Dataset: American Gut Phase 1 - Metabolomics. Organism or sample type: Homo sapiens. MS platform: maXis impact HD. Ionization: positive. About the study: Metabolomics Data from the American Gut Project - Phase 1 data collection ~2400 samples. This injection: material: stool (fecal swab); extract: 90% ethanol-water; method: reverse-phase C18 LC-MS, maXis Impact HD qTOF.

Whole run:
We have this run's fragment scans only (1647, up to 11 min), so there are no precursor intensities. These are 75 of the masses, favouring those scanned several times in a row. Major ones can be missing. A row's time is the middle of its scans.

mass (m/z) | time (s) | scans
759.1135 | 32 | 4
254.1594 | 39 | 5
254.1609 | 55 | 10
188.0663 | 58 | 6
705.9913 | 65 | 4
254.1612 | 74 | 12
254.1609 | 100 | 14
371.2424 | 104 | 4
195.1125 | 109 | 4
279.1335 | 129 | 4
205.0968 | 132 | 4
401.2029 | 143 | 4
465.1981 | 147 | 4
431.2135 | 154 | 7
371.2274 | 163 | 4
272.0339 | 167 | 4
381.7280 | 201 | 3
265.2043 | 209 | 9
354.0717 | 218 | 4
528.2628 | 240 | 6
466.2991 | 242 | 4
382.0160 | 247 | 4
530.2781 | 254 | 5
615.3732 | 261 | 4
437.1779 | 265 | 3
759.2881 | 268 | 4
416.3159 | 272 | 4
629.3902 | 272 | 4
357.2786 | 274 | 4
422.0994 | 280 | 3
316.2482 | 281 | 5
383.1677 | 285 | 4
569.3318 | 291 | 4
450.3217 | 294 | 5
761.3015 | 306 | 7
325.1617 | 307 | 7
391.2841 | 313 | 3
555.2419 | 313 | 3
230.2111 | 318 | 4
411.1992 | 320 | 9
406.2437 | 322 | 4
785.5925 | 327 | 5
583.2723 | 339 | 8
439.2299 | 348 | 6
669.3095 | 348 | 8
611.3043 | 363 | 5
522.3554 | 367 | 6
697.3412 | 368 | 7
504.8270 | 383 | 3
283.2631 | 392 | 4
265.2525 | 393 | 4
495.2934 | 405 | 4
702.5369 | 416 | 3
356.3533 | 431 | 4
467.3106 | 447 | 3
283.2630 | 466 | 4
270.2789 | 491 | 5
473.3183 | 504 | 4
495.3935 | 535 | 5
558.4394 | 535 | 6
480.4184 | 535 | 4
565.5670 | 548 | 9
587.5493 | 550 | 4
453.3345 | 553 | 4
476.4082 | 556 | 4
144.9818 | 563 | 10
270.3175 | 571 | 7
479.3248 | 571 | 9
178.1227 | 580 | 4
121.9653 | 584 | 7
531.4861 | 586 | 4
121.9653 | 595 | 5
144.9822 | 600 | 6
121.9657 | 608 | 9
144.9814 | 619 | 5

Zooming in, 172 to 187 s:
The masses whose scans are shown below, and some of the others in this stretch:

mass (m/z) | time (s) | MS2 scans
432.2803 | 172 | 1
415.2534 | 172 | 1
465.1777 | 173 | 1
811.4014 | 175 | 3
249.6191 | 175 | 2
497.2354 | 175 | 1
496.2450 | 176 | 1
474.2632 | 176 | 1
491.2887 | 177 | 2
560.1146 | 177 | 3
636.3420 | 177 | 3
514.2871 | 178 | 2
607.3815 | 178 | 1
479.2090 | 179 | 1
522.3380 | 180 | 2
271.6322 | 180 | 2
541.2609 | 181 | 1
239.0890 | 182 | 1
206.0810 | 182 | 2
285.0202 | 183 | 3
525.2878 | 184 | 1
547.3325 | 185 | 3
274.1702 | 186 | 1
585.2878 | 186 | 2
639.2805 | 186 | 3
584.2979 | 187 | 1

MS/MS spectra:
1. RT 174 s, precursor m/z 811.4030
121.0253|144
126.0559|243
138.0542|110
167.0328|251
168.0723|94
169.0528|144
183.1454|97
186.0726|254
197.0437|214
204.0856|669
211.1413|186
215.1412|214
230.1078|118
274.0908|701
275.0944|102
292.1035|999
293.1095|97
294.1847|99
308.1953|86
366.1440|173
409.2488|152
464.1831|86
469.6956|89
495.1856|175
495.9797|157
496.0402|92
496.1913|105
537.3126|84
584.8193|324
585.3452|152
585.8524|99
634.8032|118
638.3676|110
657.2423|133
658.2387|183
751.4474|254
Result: Small ions: 138.0542 C7H8NO2+.

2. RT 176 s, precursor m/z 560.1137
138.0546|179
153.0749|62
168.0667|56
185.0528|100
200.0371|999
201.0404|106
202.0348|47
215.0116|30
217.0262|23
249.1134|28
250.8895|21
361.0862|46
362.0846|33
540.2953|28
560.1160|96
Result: C22H24F2N3O10S+; most likely C22H23F2N3O10S as [M+H]+. No structure assigned. (p = 0.72).
Peaks: m/z 560.1160 C22H24F2N3O10S+ precursor; m/z 202.0348 C4H9FNO7+; m/z 185.0528 C8H10FN2S+; m/z 168.0667 C5H11FNO4+; m/z 153.0749 C5H13O5+
Candidates for C22H23F2N3O10S [M+H]+, with the chance of each: COc1ccnc(CS(=O)c2nc3ccc(OC(F)F)cc3n2C2OC(C(=O)O)C(O)C(O)C2O)c1OC (in silico) 17%; not listed 83%

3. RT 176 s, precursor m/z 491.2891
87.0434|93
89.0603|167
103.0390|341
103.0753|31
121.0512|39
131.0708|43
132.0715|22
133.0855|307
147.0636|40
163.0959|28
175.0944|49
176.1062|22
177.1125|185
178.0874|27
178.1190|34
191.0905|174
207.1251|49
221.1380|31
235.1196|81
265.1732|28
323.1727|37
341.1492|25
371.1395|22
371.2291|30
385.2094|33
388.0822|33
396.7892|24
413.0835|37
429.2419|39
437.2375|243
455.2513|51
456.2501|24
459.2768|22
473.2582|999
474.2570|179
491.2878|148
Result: Small ions: 133.0855 C6H13O3+, 103.0390 C4H7O3+, 87.0434 C4H7O2+. Commonly read as 133.0855 (polyethylene glycol unit), though other structures fit.

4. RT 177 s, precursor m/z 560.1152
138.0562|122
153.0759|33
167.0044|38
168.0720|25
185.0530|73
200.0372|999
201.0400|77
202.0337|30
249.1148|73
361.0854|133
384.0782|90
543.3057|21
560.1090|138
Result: C22H24F2N3O10S+; most likely C22H23F2N3O10S as [M+H]+. No structure assigned. (p = 0.71).
Peaks: m/z 560.1090 C22H24F2N3O10S+ precursor; m/z 185.0530 C8H10FN2S+; m/z 138.0562 C4H9FNO3+
Candidates for C22H23F2N3O10S [M+H]+, with the chance of each: COc1ccnc(CS(=O)c2nc3ccc(OC(F)F)cc3n2C2OC(C(=O)O)C(O)C(O)C2O)c1OC (in silico) 17%; not listed 83%

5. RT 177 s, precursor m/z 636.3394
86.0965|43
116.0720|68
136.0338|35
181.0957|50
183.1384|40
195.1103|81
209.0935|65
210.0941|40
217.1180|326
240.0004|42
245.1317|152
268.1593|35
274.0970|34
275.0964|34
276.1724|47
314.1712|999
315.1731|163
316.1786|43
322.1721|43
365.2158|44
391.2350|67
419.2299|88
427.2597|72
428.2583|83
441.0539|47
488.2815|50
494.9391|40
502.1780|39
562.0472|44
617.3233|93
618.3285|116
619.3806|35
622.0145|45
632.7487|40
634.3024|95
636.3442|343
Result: Losses from the precursor: H2O to 618.3285. Formula candidates: C37H47N3NaO5+, score 0.09.

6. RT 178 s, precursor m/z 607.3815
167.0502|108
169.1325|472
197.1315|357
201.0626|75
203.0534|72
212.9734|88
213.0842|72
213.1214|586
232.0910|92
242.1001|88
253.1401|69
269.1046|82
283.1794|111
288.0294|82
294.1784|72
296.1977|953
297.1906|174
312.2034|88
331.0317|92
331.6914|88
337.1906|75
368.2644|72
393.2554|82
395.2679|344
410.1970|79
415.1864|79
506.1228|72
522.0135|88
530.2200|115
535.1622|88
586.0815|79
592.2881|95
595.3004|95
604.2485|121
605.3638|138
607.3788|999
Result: Ion formula probably C30H51N6O7+. (p = 0.56).
Peaks: m/z 607.3788 C30H51N6O7+ precursor; m/z 395.2679 C25H35N2O2+; m/z 283.1794 C18H23N2O+; m/z 253.1401 C10H17N6O2+; m/z 232.0910 C8H14N3O5+; m/z 213.1214 C8H15N5O2+•; m/z 203.0534 C8H11O6+; m/z 197.1315 C15H17+; m/z 169.1325 C9H17N2O+
Candidates for C30H50N6O7 [M+H]+, with the chance of each: CC(C)C(NC(=O)C1CCCN1)C(=O)NC(C(=O)NC(C(=O)N1CCCC1C(=O)N1CCCC1C(=O)O)C(C)C)C(C)C 32%; not listed 68%

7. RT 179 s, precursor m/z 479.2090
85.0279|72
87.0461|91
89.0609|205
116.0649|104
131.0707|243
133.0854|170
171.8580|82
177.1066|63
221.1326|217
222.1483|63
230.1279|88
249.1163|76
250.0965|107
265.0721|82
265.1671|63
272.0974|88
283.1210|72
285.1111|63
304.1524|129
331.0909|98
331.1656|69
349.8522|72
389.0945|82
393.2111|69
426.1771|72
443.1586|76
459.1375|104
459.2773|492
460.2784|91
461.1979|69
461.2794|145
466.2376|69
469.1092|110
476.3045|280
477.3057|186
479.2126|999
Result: Losses from the precursor: H2O to 461.1979. Small ions: 133.0854 C6H13O3+, 85.0279 C4H5O2+. Commonly read as 133.0854 (polyethylene glycol unit), though other structures fit.

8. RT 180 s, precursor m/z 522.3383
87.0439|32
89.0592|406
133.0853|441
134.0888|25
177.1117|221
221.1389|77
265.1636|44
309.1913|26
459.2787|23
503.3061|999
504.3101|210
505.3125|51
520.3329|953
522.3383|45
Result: Small ions: 133.0853 C6H13O3+, 89.0592 C4H9O2+. Commonly read as 133.0853 (polyethylene glycol unit), 89.0592 (polyethylene glycol unit), though other structures fit.

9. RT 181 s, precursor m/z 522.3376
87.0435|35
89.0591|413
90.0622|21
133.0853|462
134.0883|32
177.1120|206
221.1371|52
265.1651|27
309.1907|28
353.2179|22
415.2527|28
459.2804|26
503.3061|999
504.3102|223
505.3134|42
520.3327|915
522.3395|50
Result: Small ions: 133.0853 C6H13O3+, 89.0591 C4H9O2+. Commonly read as 133.0853 (polyethylene glycol unit), 89.0591 (polyethylene glycol unit), though other structures fit.

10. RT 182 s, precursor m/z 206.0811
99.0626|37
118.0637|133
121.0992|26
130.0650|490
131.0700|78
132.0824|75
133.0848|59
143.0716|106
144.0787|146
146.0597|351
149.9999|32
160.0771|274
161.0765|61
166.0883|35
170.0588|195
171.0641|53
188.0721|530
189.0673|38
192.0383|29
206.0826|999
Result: Level 2: Indolelactic acid | C11H11NO3 | [M+H]+ | O=C(O)C(O)Cc1c[nH]c2ccccc12.
Peaks: m/z 206.0826 C11H12NO3+ precursor; m/z 170.0588 C11H8NO+ loss of 2 H2O; m/z 146.0597 C9H8NO+ loss of C2H4O2; m/z 143.0716 C10H9N+•; m/z 130.0650 C9H8N+ indolylmethyl (quinolinium); m/z 118.0637 C8H8N+ (*c1c[nH]c2ccccc12)

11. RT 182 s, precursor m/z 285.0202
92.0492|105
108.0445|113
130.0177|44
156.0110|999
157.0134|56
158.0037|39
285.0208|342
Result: Likely Sulfachloropyridazine, Nc1ccc(S(=O)(=O)Nc2ccc(Cl)nn2)cc1 (C10H9ClN4O2S, [M+H]+). (p = 0.90).
Peaks: m/z 285.0208 C10H10ClN4O2S+ precursor; m/z 156.0110 C6H6NO2S+ (*S(=O)(=O)c1ccc(N)cc1); m/z 108.0445 C6H6NO+; m/z 92.0492 C6H6N+ (*c1ccc(N)cc1)
Candidates for C10H9ClN4O2S [M+H]+, with the chance of each: Sulfachloropyridazine, Nc1ccc(S(=O)(=O)Nc2ccc(Cl)nn2)cc1 90%; Sulfaclozine, Nc1ccc(S(=O)(=O)Nc2cncc(Cl)n2)cc1 4%; not listed 6%

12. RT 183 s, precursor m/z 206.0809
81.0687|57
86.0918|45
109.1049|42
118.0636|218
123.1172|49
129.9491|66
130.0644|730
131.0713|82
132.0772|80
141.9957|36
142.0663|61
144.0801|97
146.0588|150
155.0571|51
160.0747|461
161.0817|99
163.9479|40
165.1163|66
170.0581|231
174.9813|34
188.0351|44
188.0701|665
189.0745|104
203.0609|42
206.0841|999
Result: [M+H]+ of Indolelactic acid (C11H11NO3); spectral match. c1ccc2[nH]cc(CC(O)C(=O)O)c2c1. Belongs to Organoheterocyclic compounds > Indoles and derivatives.
Peaks: m/z 188.0701 C11H10NO2+ loss of H2O; m/z 160.0747 C10H10NO+ loss of CH2O2; m/z 146.0588 C9H8NO+ loss of C2H4O2; m/z 144.0801 C10H10N+ loss of CH2O3; m/z 130.0644 C9H8N+ indolylmethyl (quinolinium)

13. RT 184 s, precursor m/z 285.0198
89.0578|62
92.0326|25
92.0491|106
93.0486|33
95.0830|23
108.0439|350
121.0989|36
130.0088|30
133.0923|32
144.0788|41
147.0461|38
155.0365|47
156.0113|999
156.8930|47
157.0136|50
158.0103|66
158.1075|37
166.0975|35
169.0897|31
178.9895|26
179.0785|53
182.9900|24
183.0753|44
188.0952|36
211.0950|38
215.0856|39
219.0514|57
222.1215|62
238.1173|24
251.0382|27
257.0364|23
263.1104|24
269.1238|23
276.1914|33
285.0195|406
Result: Likely Sulfachloropyridazine, Nc1ccc(S(=O)(=O)Nc2ccc(Cl)nn2)cc1 (C10H9ClN4O2S, [M+H]+). (p = 0.85). Class: Benzene and substituted derivatives.
Peaks: m/z 285.0195 C10H10ClN4O2S+ precursor; m/z 158.0103 C5H5ClN3O+; m/z 156.0113 C6H6NO2S+ (*S(=O)(=O)c1ccc(N)cc1); m/z 155.0365 C7H8ClN2+; m/z 108.0439 C6H6NO+; m/z 92.0491 C6H6N+ (*c1ccc(N)cc1)
Candidates for C10H9ClN4O2S [M+H]+, with the chance of each: Sulfachloropyridazine, Nc1ccc(S(=O)(=O)Nc2ccc(Cl)nn2)cc1 85%; Sulfaclozine, Nc1ccc(S(=O)(=O)Nc2cncc(Cl)n2)cc1 4%; not listed 11%

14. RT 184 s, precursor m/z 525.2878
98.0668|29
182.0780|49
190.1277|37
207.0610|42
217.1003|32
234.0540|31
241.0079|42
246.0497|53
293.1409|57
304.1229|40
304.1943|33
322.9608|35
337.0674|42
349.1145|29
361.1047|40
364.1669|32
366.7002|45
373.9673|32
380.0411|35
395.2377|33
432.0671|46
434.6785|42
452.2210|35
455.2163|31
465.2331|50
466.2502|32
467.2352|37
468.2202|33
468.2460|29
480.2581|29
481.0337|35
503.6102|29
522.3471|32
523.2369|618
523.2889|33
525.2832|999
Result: Ion formula probably C22H46NaO12+. Another ion of the same compound would help confirm this.

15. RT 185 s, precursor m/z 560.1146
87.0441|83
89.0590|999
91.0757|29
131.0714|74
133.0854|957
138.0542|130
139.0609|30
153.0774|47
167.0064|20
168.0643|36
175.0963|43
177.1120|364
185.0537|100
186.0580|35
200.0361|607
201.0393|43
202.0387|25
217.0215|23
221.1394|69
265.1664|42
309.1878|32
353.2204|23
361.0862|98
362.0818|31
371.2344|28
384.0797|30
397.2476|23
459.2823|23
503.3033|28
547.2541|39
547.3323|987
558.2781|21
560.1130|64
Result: Ion formula probably C22H24F2N3O10S+. A better scan would help confirm this. (p = 0.73).
Peaks: m/z 560.1130 C22H24F2N3O10S+ precursor; m/z 185.0537 C8H10FN2S+; m/z 177.1120 C8H17O4+; m/z 175.0963 C8H15O4+; m/z 138.0542 C7H8NO2+; m/z 133.0854 C6H13O3+; m/z 89.0590 C4H9O2+; m/z 87.0441 C4H7O2+
Candidates for C22H23F2N3O10S [M+H]+, with the chance of each: COc1ccnc(CS(=O)c2nc3ccc(OC(F)F)cc3n2C2OC(C(=O)O)C(O)C(O)C2O)c1OC (in silico) 11%; not listed 89%

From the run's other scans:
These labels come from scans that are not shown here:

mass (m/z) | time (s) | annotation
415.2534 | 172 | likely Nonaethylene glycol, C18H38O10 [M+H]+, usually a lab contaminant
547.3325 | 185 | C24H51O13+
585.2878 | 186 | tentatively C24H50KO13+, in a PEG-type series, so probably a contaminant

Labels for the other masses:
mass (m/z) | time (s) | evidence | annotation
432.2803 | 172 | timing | probably [M+NH4]+ of the molecule that gives 415.2534 (likely Nonaethylene glycol), usually a lab contaminant
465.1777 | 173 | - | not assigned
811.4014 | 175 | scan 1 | not assigned
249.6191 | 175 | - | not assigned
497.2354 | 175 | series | probably an ethoxylated polymer, in a series 44.026 Da apart in neutral mass
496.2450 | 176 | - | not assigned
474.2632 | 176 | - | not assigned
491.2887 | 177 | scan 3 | not assigned
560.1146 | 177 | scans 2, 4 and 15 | probably C22H23F2N3O10S [M+H]+
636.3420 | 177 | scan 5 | not assigned
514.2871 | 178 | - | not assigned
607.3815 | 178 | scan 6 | tentatively C30H51N6O7+
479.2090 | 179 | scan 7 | not assigned
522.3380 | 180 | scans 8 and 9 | not assigned
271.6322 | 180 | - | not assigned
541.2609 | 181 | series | probably an ethoxylated polymer, in a series 44.026 Da apart in neutral mass
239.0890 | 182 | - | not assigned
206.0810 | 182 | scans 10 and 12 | putatively Indolelactic acid, C11H11NO3 [M+H]+
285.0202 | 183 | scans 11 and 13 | likely Sulfachloropyridazine, C10H9ClN4O2S [M+H]+, often an added standard
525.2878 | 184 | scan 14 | tentatively C22H46NaO12+
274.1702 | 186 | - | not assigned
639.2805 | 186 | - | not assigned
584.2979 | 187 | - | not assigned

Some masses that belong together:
- At 172 s, 2 masses probably come from one molecule, likely Nonaethylene glycol (C18H38O10), usually a lab contaminant: 415.2534 [M+H]+ and 432.2803 [M+NH4]+.